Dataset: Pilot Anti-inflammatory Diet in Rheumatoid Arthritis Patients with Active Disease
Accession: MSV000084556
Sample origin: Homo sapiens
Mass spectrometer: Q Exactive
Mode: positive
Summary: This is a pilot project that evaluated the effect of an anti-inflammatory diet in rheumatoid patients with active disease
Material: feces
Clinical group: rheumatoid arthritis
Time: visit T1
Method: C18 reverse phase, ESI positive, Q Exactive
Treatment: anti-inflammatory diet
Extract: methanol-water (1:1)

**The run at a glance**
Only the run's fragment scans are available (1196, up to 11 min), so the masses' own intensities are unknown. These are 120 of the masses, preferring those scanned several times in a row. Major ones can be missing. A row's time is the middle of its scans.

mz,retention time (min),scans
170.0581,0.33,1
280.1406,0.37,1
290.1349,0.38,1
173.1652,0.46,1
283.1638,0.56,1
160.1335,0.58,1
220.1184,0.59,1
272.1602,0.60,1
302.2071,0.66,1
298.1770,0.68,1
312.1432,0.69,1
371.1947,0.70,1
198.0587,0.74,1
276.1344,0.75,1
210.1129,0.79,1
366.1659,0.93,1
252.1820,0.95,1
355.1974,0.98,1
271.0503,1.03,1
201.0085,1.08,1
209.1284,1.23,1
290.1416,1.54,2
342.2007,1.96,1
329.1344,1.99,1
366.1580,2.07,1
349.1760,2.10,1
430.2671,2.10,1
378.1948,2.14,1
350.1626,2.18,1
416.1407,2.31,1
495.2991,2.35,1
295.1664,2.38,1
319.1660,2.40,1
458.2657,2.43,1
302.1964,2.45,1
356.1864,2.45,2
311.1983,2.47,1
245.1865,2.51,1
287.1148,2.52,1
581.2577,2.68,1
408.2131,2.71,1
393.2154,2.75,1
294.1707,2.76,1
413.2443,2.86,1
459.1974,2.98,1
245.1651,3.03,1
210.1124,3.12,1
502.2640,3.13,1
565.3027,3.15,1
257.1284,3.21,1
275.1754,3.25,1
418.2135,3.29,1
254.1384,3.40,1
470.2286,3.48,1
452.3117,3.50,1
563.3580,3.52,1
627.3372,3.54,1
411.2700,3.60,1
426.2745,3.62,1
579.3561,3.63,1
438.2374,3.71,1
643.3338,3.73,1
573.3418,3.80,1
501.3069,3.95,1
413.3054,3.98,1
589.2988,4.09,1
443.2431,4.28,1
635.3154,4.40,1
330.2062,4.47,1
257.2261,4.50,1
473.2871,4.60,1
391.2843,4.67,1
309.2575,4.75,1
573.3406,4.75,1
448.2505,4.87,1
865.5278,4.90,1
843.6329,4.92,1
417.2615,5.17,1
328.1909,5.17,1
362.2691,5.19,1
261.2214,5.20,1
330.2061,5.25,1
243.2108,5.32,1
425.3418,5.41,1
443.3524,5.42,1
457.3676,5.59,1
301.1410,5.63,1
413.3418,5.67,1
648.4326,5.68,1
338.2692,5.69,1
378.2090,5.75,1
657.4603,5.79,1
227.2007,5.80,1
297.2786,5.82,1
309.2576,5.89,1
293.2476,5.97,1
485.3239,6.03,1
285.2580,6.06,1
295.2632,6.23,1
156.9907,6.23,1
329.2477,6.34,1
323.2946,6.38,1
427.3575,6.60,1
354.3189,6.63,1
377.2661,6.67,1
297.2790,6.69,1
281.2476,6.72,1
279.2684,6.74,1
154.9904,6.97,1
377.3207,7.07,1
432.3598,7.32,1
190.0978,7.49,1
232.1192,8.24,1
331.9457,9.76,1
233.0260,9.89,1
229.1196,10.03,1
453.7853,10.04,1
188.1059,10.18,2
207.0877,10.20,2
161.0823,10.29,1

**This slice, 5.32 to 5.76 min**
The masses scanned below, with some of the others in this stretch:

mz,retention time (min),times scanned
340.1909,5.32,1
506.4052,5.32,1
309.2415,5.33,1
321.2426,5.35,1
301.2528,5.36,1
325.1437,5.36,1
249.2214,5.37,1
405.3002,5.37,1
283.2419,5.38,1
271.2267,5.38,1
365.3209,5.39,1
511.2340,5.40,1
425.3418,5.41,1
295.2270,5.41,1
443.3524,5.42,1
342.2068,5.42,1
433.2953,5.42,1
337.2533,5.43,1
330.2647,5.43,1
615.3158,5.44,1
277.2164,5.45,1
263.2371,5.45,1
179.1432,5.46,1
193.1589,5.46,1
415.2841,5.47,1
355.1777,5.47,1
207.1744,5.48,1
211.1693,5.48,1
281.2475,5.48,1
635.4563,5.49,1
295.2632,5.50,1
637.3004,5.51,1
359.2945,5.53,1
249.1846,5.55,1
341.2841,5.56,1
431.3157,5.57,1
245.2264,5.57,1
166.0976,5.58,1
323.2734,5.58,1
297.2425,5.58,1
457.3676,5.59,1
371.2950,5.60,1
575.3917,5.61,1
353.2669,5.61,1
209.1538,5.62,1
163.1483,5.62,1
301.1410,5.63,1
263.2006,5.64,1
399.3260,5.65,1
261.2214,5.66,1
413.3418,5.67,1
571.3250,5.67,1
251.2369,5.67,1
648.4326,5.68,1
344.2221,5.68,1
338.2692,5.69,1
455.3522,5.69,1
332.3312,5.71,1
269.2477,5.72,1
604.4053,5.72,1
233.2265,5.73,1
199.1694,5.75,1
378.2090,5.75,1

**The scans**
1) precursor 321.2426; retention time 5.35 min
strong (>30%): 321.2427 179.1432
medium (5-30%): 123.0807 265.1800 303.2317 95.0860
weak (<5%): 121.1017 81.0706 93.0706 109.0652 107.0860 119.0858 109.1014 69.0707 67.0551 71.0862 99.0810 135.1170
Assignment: Tentatively the lipid FA 20:4;O (C20H32O3, [M+H]+).
Peak formulas, by exact mass: 67.0551 C5H7+; 69.0707 C5H9+; 71.0862 C5H11+; 81.0706 C6H9+; 93.0706 C7H9+; 95.0860 C7H11+; 99.0810 C6H11O+; 107.0860 C8H11+; 109.0652 C7H9O+; 109.1014 C8H13+; 119.0858 C9H11+; 121.1017 C9H13+; 123.0807 C8H11O+; 179.1432 C12H19O+; 265.1800 C16H25O3+; 303.2317 C20H31O2+; 321.2427 C20H33O3+ precursor

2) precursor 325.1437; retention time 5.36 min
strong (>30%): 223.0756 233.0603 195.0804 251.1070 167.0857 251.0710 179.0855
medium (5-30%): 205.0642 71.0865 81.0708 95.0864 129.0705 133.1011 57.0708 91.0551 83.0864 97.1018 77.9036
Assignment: Likely formula C20H20O4 ([M+H]+, ion C20H21O4+).
Structure candidates for C20H20O4 [M+H]+, most likely first: 34% diethyl (E)-2,3-diphenylbut-2-enedioate, CCOC(=O)C(=C(C(=O)OCC)c1ccccc1)c1ccccc1; 66% not listed
Peak formulas, by exact mass: 57.0708 C4H9+; 71.0865 C5H11+; 81.0708 C6H9+; 83.0864 C6H11+; 91.0551 C7H7+; 95.0864 C7H11+; 97.1018 C7H13+; 129.0705 C10H9+; 133.1011 C10H13+; 167.0857 C13H11+; 179.0855 C14H11+; 195.0804 C14H11O+; 223.0756 C15H11O2+; 251.0710 C16H11O3+; 251.1070 C17H15O2+

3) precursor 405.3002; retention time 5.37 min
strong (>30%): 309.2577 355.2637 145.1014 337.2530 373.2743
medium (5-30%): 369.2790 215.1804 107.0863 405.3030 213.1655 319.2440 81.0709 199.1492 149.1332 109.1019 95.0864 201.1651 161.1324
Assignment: C25H40O4, seen as [M+H]+. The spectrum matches methyl (3alpha)-3-hydroxy-12-oxocholan-24-oate, COC(=O)CCC(C)C1CCC2C3CCC4CC(O)CCC4(C)C3CC(=O)C12C (MSI level 2).
Peak formulas, by exact mass: 81.0709 C6H9+; 95.0864 C7H11+; 107.0863 C8H11+; 109.1019 C8H13+; 145.1014 C11H13+; 149.1332 C11H17+; 161.1324 C12H17+; 199.1492 C15H19+; 201.1651 C15H21+; 215.1804 C16H23+; 309.2577 C23H33+; 319.2440 C24H31+; 337.2530 C24H33O+; 355.2637 C24H35O2+; 369.2790 C25H37O2+; 373.2743 C24H37O3+; 405.3030 C25H41O4+ precursor

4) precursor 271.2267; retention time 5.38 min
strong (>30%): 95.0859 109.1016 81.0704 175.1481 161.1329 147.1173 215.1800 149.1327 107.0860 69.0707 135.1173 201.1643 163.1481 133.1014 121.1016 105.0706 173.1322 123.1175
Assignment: Ion formula C16H31O3+; adduct and structure open.
Peak formulas, by exact mass: 69.0707 C5H9+; 81.0704 C6H9+; 95.0859 C7H11+; 105.0706 C8H9+; 107.0860 C8H11+; 109.1016 C8H13+; 121.1016 C9H13+; 123.1175 C9H15+; 133.1014 C10H13+; 135.1173 C10H15+; 147.1173 C11H15+; 149.1327 C11H17+; 173.1322 C13H17+; 175.1481 C13H19+; 201.1643 C15H21+

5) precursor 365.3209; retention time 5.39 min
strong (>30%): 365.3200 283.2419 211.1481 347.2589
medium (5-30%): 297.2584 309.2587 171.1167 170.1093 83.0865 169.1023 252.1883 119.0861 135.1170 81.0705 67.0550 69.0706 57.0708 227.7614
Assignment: Ion formula probably C27H41+. This ion alone may not settle the call.
Peak formulas, by exact mass: 57.0708 C4H9+; 67.0550 C5H7+; 69.0706 C5H9+; 81.0705 C6H9+; 83.0865 C6H11+; 119.0861 C9H11+; 135.1170 C10H15+; 169.1023 C13H13+; 170.1093 C13H14+•; 171.1167 C13H15+; 211.1481 C16H19+; 252.1883 C19H24+•; 283.2419 C21H31+; 297.2584 C22H33+; 309.2587 C23H33+; 365.3200 C27H41+ precursor

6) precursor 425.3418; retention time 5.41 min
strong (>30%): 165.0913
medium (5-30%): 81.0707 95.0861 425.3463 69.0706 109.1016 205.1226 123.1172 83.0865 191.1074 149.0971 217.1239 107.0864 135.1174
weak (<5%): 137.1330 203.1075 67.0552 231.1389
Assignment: [M+H]+ of C29H44O2; best candidate, uncertain: alpha-Tocotrienol, CC(C)=CCCC(C)=CCCC(C)=CCCC1(C)CCc2c(C)c(O)c(C)c(C)c2O1.
Structure candidates for C29H44O2 [M+H]+, most likely first: 66% alpha-Tocotrienol, CC(C)=CCCC(C)=CCCC(C)=CCCC1(C)CCc2c(C)c(O)c(C)c(C)c2O1; 3% C=CC(=C(C)CCC=C(C)CCCC(C)C)C1(C)CCc2c(C)c(O)c(C)c(C)c2O1; 31% not listed
Peak formulas, by exact mass: 67.0552 C5H7+; 69.0706 C5H9+; 81.0707 C6H9+; 83.0865 C6H11+; 95.0861 C7H11+; 107.0864 C8H11+; 109.1016 C8H13+; 123.1172 C9H15+; 135.1174 C10H15+; 137.1330 C10H17+; 149.0971 C10H13O+; 165.0913 C10H13O2+; 191.1074 C12H15O2+; 203.1075 C13H15O2+; 205.1226 C13H17O2+; 217.1239 C14H17O2+; 231.1389 C15H19O2+; 425.3463 C29H45O2+ precursor

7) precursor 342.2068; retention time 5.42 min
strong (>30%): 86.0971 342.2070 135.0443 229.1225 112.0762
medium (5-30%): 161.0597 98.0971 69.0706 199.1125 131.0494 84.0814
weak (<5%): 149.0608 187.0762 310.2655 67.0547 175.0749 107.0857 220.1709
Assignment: C21H27NO3, seen as [M+H]+. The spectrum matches Pipernonaline, O=C(C=CCCCCC=Cc1ccc2c(c1)OCO2)N1CCCCC1 (MSI level 2).
Peak formulas, by exact mass: 67.0547 C5H7+; 69.0706 C5H9+; 84.0814 C5H10N+ tetrahydropyridinium (piperidine type); 86.0971 C5H12N+ (*N1CCCCC1); 98.0971 C6H12N+; 107.0857 C8H11+; 112.0762 C6H10NO+ (*C(=O)N1CCCCC1); 131.0494 C9H7O+; 135.0443 C8H7O2+; 149.0608 C9H9O2+ (*C=Cc1ccc2c(c1)OCO2); 161.0597 C10H9O2+ (*CC=Cc1ccc2c(c1)OCO2); 187.0762 C12H11O2+; 199.1125 C14H15O+; 220.1709 C14H22NO+ (*C=CCCCCC=CC(=O)N1CCCCC1); 229.1225 C15H17O2+ (*C=CCCCCC=Cc1ccc2c(c1)OCO2); 342.2070 C21H28NO3+ precursor

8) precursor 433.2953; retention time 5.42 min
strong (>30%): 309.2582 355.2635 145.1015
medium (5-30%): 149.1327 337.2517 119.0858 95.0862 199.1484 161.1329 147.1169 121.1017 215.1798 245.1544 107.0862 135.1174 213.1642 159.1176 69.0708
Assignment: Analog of 12-Ketolithocholic acid (CC(CCC(=O)O)C1CCC2C3CCC4CC(O)CCC4(C)C3CC(=O)C12C); mass difference +42.0106, +C2H2O. 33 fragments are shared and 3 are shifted. Ion C26H41O5+, neutral C26H40O5. The scaffold is a hypothesis.
Peak formulas, by exact mass: 95.0862 C7H11+; 107.0862 C8H11+; 119.0858 C9H11+; 121.1017 C9H13+; 135.1174 C10H15+; 145.1015 C11H13+; 147.1169 C11H15+; 149.1327 C11H17+; 159.1176 C12H15+; 161.1329 C12H17+; 199.1484 C15H19+; 213.1642 C16H21+; 215.1798 C16H23+; 245.1544 C16H21O2+; 309.2582 C23H33+; 355.2635 C24H35O2+

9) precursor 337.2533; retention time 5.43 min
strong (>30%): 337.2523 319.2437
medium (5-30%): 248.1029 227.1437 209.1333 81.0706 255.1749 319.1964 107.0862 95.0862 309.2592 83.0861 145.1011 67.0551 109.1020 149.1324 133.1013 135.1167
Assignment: Ion formula probably C24H33O+.
Peak formulas, by exact mass: 67.0551 C5H7+; 81.0706 C6H9+; 83.0861 C6H11+; 95.0862 C7H11+; 107.0862 C8H11+; 109.1020 C8H13+; 133.1013 C10H13+; 135.1167 C10H15+; 145.1011 C11H13+; 149.1324 C11H17+; 209.1333 C16H17+; 227.1437 C16H19O+; 255.1749 C18H23O+; 309.2592 C23H33+; 319.2437 C24H31+; 337.2523 C24H33O+ precursor

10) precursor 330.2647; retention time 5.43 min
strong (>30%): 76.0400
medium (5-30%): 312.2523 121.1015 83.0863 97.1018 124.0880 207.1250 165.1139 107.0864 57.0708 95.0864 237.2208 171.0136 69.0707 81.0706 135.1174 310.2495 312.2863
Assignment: Level 3: C18H35NO4 | [M+H]+ | 3-hydroxyhexadecanoyl glycine or isomer | OC(=O)CNC(=O)CC(O)CCCCCCCCCCCCC Chain, branch and double-bond positions are not determined.
Peak formulas, by exact mass: 57.0708 C4H9+; 69.0707 C5H9+; 76.0400 C2H6NO2+; 81.0706 C6H9+; 83.0863 C6H11+; 95.0864 C7H11+; 97.1018 C7H13+; 107.0864 C8H11+; 121.1015 C9H13+; 135.1174 C10H15+

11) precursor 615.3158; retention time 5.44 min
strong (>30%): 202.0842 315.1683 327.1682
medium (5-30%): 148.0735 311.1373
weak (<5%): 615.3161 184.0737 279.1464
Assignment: Likely formula C33H44N4O6 ([M+Na]+, ion C33H44N4NaO6+). Likely class: Tetrapyrroles and derivatives.
Structure candidates for C33H44N4O6 [M+Na]+, most likely first: 14% C=CC1=C(C)C(Cc2[nH]c(CC3=C(CCC(=O)O)C(C)C(=CC4NC(=O)C(C)C4CC)N3)c(CCC(=O)O)c2C)NC1=O; 86% not listed
Peak formulas, by exact mass: 148.0735 C7H11NNaO+; 202.0842 C10H13NNaO2+; 311.1373 C16H20N2NaO3+; 615.3161 C33H44N4NaO6+ precursor

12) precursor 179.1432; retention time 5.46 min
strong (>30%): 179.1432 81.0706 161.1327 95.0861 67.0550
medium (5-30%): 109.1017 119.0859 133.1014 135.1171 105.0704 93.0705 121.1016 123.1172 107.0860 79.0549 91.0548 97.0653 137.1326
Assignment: Ion formula C12H19O+; adduct and structure open.
Peak formulas, by exact mass: 67.0550 C5H7+; 79.0549 C6H7+; 81.0706 C6H9+; 91.0548 C7H7+; 93.0705 C7H9+; 95.0861 C7H11+; 97.0653 C6H9O+; 105.0704 C8H9+; 107.0860 C8H11+; 109.1017 C8H13+; 119.0859 C9H11+; 121.1016 C9H13+; 123.1172 C9H15+; 133.1014 C10H13+; 135.1171 C10H15+; 137.1326 C10H17+; 161.1327 C12H17+; 179.1432 C12H19O+ precursor

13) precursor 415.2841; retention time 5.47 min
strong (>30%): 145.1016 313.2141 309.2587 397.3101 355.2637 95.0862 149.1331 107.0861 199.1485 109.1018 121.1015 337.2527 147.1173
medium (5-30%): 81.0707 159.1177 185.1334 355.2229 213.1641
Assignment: Ion formula probably C26H39O4+. Likely class: Steroids and steroid derivatives.
Structure candidates for C26H40O5 [M+H-H2O]+, most likely first: 21% CC(=O)OC1CCC2(C)C(CCC3C2CC(=O)C2(C)C(C(C)CCC(=O)O)CCC32)C1; 79% not listed
Peak formulas, by exact mass: 81.0707 C6H9+; 95.0862 C7H11+; 107.0861 C8H11+; 109.1018 C8H13+; 121.1015 C9H13+; 145.1016 C11H13+; 147.1173 C11H15+; 149.1331 C11H17+; 159.1177 C12H15+; 185.1334 C14H17+; 199.1485 C15H19+; 213.1641 C16H21+; 309.2587 C23H33+; 337.2527 C24H33O+; 355.2637 C24H35O2+

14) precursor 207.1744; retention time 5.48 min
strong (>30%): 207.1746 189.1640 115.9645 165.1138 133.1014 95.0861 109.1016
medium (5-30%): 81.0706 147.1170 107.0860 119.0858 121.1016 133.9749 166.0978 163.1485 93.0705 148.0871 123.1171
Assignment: Likely formula C14H22O ([M+H]+, ion C14H23O+).
Peak formulas, by exact mass: 81.0706 C6H9+; 93.0705 C7H9+; 95.0861 C7H11+; 107.0860 C8H11+; 109.1016 C8H13+; 119.0858 C9H11+; 121.1016 C9H13+; 123.1171 C9H15+; 133.1014 C10H13+; 147.1170 C11H15+; 163.1485 C12H19+; 189.1640 C14H21+; 207.1746 C14H23O+ precursor

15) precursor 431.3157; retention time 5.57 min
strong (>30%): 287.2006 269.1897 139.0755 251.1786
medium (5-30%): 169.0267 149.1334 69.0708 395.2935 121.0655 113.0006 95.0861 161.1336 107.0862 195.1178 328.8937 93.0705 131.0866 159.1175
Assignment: Putatively Ruscogenin (C27H42O4, [M+H]+): CC1CCC2(OC1)OC1CC3C4CC=C5CC(O)CC(O)C5(C)C4CCC3(C)C1C2C No standard was run, so an isomer is possible.
Peak formulas, by exact mass: 69.0708 C5H9+; 93.0705 C7H9+; 95.0861 C7H11+; 121.0655 C8H9O+; 139.0755 C8H11O2+; 149.1334 C11H17+; 195.1178 C15H15+; 269.1897 C19H25O+; 287.2006 C19H27O2+

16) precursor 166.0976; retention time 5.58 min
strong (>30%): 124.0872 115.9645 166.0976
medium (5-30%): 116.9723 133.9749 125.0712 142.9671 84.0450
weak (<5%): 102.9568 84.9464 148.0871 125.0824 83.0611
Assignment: Ion formula C8H12N3O+; adduct and structure open. This scan alone may not settle the call.

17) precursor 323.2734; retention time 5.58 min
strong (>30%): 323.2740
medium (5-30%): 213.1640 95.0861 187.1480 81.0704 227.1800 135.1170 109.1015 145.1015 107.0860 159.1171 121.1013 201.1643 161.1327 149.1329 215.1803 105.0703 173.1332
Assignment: Ion formula C24H35+; adduct and structure open.
Peak formulas, by exact mass: 81.0704 C6H9+; 95.0861 C7H11+; 105.0703 C8H9+; 107.0860 C8H11+; 109.1015 C8H13+; 121.1013 C9H13+; 135.1170 C10H15+; 145.1015 C11H13+; 149.1329 C11H17+; 159.1171 C12H15+; 161.1327 C12H17+; 173.1332 C13H17+; 187.1480 C14H19+; 201.1643 C15H21+; 213.1640 C16H21+; 215.1803 C16H23+; 227.1800 C17H23+; 323.2740 C24H35+ precursor

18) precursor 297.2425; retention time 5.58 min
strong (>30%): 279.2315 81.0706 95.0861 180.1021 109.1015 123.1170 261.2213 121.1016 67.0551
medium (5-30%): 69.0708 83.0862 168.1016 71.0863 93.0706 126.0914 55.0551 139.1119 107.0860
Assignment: Ion formula C18H33O3+; adduct and structure open.
Peak formulas, by exact mass: 55.0551 C4H7+; 67.0551 C5H7+; 69.0708 C5H9+; 71.0863 C5H11+; 81.0706 C6H9+; 83.0862 C6H11+; 93.0706 C7H9+; 95.0861 C7H11+; 107.0860 C8H11+; 109.1015 C8H13+; 121.1016 C9H13+; 123.1170 C9H15+; 139.1119 C9H15O+; 261.2213 C18H29O+

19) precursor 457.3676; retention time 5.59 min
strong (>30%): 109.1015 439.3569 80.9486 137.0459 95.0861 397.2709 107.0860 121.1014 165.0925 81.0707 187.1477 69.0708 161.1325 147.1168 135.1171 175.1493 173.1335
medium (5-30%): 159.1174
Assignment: Likely formula C30H48O3 ([M+H]+, ion C30H49O3+).
Peak formulas, by exact mass: 69.0708 C5H9+; 81.0707 C6H9+; 95.0861 C7H11+; 107.0860 C8H11+; 109.1015 C8H13+; 121.1014 C9H13+; 135.1171 C10H15+; 147.1168 C11H15+; 159.1174 C12H15+; 161.1325 C12H17+; 165.0925 C10H13O2+; 173.1335 C13H17+; 175.1493 C13H19+; 439.3569 C30H47O2+

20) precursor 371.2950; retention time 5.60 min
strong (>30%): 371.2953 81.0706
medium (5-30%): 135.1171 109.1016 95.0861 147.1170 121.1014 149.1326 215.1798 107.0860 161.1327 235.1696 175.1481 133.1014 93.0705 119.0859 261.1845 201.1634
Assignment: Likely Methyl Deoxycholate, COC(=O)CCC(C)C1CCC2C3CCC4CC(O)CCC4(C)C3CC(O)C12C or a close isomer (C25H42O4, [M+H-2H2O]+).
Structure candidates, most likely first: 48% Methyl Deoxycholate, COC(=O)CCC(C)C1CCC2C3CCC4CC(O)CCC4(C)C3CC(O)C12C as [M+H-2H2O]+; 6% COC(=O)CCC(C)C1CCC2C3C(O)CC4CC(O)CCC4(C)C3CCC12C as [M+H-2H2O]+; 5% COC(=O)CCC(C)C1CCC2C3CCC4C=CCCC4(C)C3CC(O)C12C as [M+H-H2O]+; 5% COC(=O)CCC(C)C1CCC2C3CCC4CC(O)CCC4(C)C3C(O)CC12C as [M+H-2H2O]+; 3% CC(CCC(=O)O)C1(C)CCC2C3C(O)CC4CC(O)CCC4(C)C3CCC21C as [M+H-2H2O]+; 33% not listed
Peak formulas, by exact mass: 81.0706 C6H9+; 93.0705 C7H9+; 95.0861 C7H11+; 107.0860 C8H11+; 109.1016 C8H13+; 119.0859 C9H11+; 121.1014 C9H13+; 133.1014 C10H13+; 135.1171 C10H15+; 147.1170 C11H15+; 149.1326 C11H17+; 161.1327 C12H17+; 175.1481 C13H19+; 215.1798 C16H23+; 235.1696 C15H23O2+; 371.2953 C25H39O2+ precursor

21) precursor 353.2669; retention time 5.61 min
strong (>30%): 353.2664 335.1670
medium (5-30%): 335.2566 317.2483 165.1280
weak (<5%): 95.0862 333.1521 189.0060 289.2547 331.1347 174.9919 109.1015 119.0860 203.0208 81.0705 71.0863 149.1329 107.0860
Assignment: Mass differences fit H2O to 335.2566. By mass alone: 149.1329 C11H17+, 119.0860 C9H11+, 109.1015 C8H13+, 107.0860 C8H11+, 95.0862 C7H11+, 81.0705 C6H9+, 71.0863 C5H11+. No confident formula. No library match.

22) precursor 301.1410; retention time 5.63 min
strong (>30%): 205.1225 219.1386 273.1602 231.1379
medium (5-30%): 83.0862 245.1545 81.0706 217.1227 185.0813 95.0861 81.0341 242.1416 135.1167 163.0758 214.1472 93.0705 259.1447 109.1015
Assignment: By mass alone: 135.1167 C10H15+, 109.1015 C8H13+, 95.0861 C7H11+, 93.0705 C7H9+, 83.0862 C6H11+, 81.0706 C6H9+, 81.0341 C5H5O+. No confident formula. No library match.

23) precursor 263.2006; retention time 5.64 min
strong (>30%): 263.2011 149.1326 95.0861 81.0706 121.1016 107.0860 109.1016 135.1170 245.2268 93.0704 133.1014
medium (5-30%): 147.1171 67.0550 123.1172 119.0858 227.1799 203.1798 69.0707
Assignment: Ion formula C17H27O2+; adduct and structure open.
Peak formulas, by exact mass: 67.0550 C5H7+; 69.0707 C5H9+; 81.0706 C6H9+; 93.0704 C7H9+; 95.0861 C7H11+; 107.0860 C8H11+; 109.1016 C8H13+; 119.0858 C9H11+; 121.1016 C9H13+; 123.1172 C9H15+; 133.1014 C10H13+; 135.1170 C10H15+; 147.1171 C11H15+; 149.1326 C11H17+; 203.1798 C15H23+; 227.1799 C17H23+; 263.2011 C17H27O2+ precursor

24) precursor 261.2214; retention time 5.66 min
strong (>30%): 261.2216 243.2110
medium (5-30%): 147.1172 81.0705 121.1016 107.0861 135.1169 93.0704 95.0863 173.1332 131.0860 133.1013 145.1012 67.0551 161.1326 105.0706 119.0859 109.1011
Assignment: Ion formula C18H29O+; adduct and structure open.
Peak formulas, by exact mass: 67.0551 C5H7+; 81.0705 C6H9+; 93.0704 C7H9+; 95.0863 C7H11+; 105.0706 C8H9+; 107.0861 C8H11+; 109.1011 C8H13+; 119.0859 C9H11+; 121.1016 C9H13+; 131.0860 C10H11+; 133.1013 C10H13+; 135.1169 C10H15+; 145.1012 C11H13+; 147.1172 C11H15+; 161.1326 C12H17+; 173.1332 C13H17+; 243.2110 C18H27+; 261.2216 C18H29O+ precursor

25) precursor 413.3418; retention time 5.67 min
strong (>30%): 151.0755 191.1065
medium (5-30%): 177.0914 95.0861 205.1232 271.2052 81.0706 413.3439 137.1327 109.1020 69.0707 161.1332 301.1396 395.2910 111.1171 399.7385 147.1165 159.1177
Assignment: Tentatively CC(C)=CCCC(C)CCCC(C)=CCCC1(C)CCc2cc(O)c(C)c(C)c2O1 or a related isomer (C28H44O2, [M+H]+).
Structure candidates for C28H44O2 [M+H]+, most likely first: 31% CC(C)=CCCC(C)CCCC(C)=CCCC1(C)CCc2cc(O)c(C)c(C)c2O1; 18% CC(=CCCC1(C)CCc2c(C)c(O)cc(C)c2O1)CCC=C(C)CCCC(C)C; 4% C=CC(C(C)CCC=C(C)CCCC(C)C)C1(C)CCc2c(C)c(O)cc(C)c2O1; 47% not listed
Peak formulas, by exact mass: 69.0707 C5H9+; 81.0706 C6H9+; 95.0861 C7H11+; 109.1020 C8H13+; 111.1171 C8H15+; 137.1327 C10H17+; 147.1165 C11H15+; 151.0755 C9H11O2+; 159.1177 C12H15+; 161.1332 C12H17+; 177.0914 C11H13O2+; 191.1065 C12H15O2+; 205.1232 C13H17O2+; 413.3439 C28H45O2+ precursor

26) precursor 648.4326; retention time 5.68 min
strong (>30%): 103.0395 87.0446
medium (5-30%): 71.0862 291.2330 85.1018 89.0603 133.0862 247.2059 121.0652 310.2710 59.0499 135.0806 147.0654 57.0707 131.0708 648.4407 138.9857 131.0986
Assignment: Likely formula C33H58O11 ([M+NH4]+, ion C33H62NO11+).
Structure candidates for C33H58O11 [M+NH4]+, most likely first: 11% CCCCCCCCCc1ccc(OCCOCCOCCOCCOCCOCCOCCOCCOCC(=O)O)cc1 (in silico); 5% CCC(C)CCC(CC)c1ccc(OCCOCCOCCOCCOCCOCCOCCOCCOCC(=O)O)cc1; 84% not listed
Peak formulas, by exact mass: 57.0707 C4H9+; 59.0499 C3H7O+; 71.0862 C5H11+; 85.1018 C6H13+; 87.0446 C4H7O2+; 89.0603 C4H9O2+; 103.0395 C4H7O3+; 121.0652 C8H9O+; 131.0708 C6H11O3+; 133.0862 C6H13O3+; 135.0806 C9H11O+; 147.0654 C6H11O4+; 247.2059 C17H27O+; 291.2330 C19H31O2+; 648.4407 C33H62NO11+ precursor

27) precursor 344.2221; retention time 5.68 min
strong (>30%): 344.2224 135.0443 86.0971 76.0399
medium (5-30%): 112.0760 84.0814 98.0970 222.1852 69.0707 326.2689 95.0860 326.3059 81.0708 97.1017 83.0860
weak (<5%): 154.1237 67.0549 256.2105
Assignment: Likely formula C21H29NO3 ([M+H]+, ion C21H30NO3+). Likely class: Benzodioxoles.
Peak formulas, by exact mass: 69.0707 C5H9+; 76.0399 C2H6NO2+; 81.0708 C6H9+; 83.0860 C6H11+; 84.0814 C5H10N+; 86.0971 C5H12N+; 95.0860 C7H11+; 97.1017 C7H13+; 98.0970 C6H12N+; 112.0760 C6H10NO+; 135.0443 C8H7O2+; 154.1237 C9H16NO+; 222.1852 C14H24NO+; 344.2224 C21H30NO3+ precursor

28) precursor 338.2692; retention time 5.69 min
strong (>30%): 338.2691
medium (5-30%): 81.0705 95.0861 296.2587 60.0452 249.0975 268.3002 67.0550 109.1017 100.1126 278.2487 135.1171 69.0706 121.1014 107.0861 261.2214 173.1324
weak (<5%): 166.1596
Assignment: Ion formula C20H36NO3+; adduct and structure open.
Peak formulas, by exact mass: 60.0452 C2H6NO+; 67.0550 C5H7+; 69.0706 C5H9+; 81.0705 C6H9+; 95.0861 C7H11+; 100.1126 C6H14N+; 107.0861 C8H11+; 109.1017 C8H13+; 121.1014 C9H13+; 135.1171 C10H15+; 166.1596 C11H20N+; 173.1324 C13H17+; 261.2214 C18H29O+; 278.2487 C18H32NO+; 296.2587 C18H34NO2+; 338.2691 C20H36NO3+ precursor

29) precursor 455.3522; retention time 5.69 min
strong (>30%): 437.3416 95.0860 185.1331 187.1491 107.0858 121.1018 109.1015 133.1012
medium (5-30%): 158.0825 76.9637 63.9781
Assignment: Ion formula C30H47O3+; adduct and structure open.
Peak formulas, by exact mass: 95.0860 C7H11+; 107.0858 C8H11+; 109.1015 C8H13+; 121.1018 C9H13+; 133.1012 C10H13+; 185.1331 C14H17+; 187.1491 C14H19+; 437.3416 C30H45O2+

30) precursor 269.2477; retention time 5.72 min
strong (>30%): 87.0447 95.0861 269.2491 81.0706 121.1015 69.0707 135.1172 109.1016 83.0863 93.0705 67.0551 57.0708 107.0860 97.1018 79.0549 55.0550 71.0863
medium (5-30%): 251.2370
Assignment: Ion formula C17H33O2+; adduct and structure open.
Peak formulas, by exact mass: 55.0550 C4H7+; 57.0708 C4H9+; 67.0551 C5H7+; 69.0707 C5H9+; 71.0863 C5H11+; 79.0549 C6H7+; 81.0706 C6H9+; 83.0863 C6H11+; 87.0447 C4H7O2+; 93.0705 C7H9+; 95.0861 C7H11+; 97.1018 C7H13+; 107.0860 C8H11+; 109.1016 C8H13+; 121.1015 C9H13+; 135.1172 C10H15+; 251.2370 C17H31O+; 269.2491 C17H33O2+ precursor

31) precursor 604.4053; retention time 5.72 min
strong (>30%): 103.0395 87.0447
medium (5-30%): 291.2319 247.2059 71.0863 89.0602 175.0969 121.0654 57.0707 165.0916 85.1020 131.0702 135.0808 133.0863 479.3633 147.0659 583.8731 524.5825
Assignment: Tentatively CCCCCCCCCc1ccc(OCCOCCOCCOCCOCCOCCOCCOCC(=O)O)cc1 or a related isomer (C31H54O10, [M+NH4]+). Likely class: Phenol ethers.
Structure candidates for C31H54O10 [M+NH4]+, most likely first: 39% CCCCCCCCCc1ccc(OCCOCCOCCOCCOCCOCCOCCOCC(=O)O)cc1; 5% CCC(C)CCC(CC)c1ccc(OCCOCCOCCOCCOCCOCCOCCOCC(=O)O)cc1; 3% CCCCCCC(C)(C)c1ccc(OCCOCCOCCOCCOCCOCCOCCOCC(=O)O)cc1 (in silico); 53% not listed
Peak formulas, by exact mass: 57.0707 C4H9+; 71.0863 C5H11+; 85.1020 C6H13+; 87.0447 C4H7O2+; 89.0602 C4H9O2+; 103.0395 C4H7O3+; 121.0654 C8H9O+; 131.0702 C6H11O3+; 133.0863 C6H13O3+; 135.0808 C9H11O+; 147.0659 C6H11O4+; 165.0916 C10H13O2+; 175.0969 C8H15O4+; 247.2059 C17H27O+; 291.2319 C19H31O2+

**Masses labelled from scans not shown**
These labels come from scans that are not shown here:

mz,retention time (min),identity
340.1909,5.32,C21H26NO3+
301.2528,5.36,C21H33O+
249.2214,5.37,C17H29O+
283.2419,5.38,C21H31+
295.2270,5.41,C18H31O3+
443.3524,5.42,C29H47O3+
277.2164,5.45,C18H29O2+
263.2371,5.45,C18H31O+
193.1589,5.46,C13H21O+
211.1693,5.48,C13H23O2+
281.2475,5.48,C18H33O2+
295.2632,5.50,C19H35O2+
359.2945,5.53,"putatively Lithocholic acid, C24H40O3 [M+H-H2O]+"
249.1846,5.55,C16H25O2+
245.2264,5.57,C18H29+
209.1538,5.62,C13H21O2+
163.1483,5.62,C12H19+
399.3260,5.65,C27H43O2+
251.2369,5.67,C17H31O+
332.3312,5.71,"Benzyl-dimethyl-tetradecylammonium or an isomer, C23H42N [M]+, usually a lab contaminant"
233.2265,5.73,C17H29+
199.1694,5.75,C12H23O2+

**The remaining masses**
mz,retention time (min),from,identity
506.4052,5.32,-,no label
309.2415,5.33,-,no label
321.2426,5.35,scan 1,"tentatively FA 20:4;O, C20H32O3 [M+H]+"
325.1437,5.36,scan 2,probably C20H20O4 [M+H]+
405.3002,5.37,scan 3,"putatively methyl (3alpha)-3-hydroxy-12-oxocholan-24-oate, C25H40O4 [M+H]+"
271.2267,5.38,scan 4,C16H31O3+
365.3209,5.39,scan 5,tentatively C27H41+
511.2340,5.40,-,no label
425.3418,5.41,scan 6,"tentatively alpha-Tocotrienol, C29H44O2 [M+H]+"
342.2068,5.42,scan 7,"putatively Pipernonaline, C21H27NO3 [M+H]+"
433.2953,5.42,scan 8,C26H41O5+
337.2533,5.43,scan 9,tentatively C24H33O+
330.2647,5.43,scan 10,"tentatively 3-hydroxyhexadecanoyl glycine or an isomer, C18H35NO4 [M+H]+"
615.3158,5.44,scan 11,probably C33H44N4O6 [M+Na]+
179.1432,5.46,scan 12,C12H19O+
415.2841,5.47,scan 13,tentatively C26H39O4+
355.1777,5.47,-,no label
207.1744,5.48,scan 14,probably C14H22O [M+H]+
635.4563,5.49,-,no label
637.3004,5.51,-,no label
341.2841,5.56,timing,probably [M+H-2H2O]+ of the molecule that gives 359.2945 (putatively Lithocholic acid)
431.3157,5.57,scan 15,"putatively Ruscogenin, C27H42O4 [M+H]+"
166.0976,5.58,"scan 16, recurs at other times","probably C8H12N3O+ (perhaps background, or a peak's tail)"
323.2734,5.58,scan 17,C24H35+
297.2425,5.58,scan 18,C18H33O3+
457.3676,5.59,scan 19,probably C30H48O3 [M+H]+
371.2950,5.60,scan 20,"likely Methyl Deoxycholate or an isomer, C25H42O4 [M+H-2H2O]+"
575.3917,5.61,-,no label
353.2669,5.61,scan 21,no label
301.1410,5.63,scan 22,no label
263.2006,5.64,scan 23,C17H27O2+
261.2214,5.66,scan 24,C18H29O+
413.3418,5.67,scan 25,"tentatively CC(C)=CCCC(C)CCCC(C)=CCCC1(C)CCc2cc(O)c(C)c(C)c2O1 or an isomer, C28H44O2 [M+H]+"
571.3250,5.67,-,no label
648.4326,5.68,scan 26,probably C33H58O11 [M+NH4]+
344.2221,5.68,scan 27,probably C21H29NO3 [M+H]+
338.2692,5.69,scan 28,C20H36NO3+
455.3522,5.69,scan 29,C30H47O3+
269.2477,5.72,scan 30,C17H33O2+
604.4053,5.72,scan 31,"tentatively CCCCCCCCCc1ccc(OCCOCCOCCOCCOCCOCCOCCOCC(=O)O)cc1 or an isomer, C31H54O10 [M+NH4]+, usually a lab contaminant"
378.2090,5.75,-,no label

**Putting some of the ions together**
- At 5.53 min, 2 masses probably come from one molecule, putatively Lithocholic acid (C24H40O3): 359.2945 [M+H-H2O]+ and 341.2841 [M+H-2H2O]+.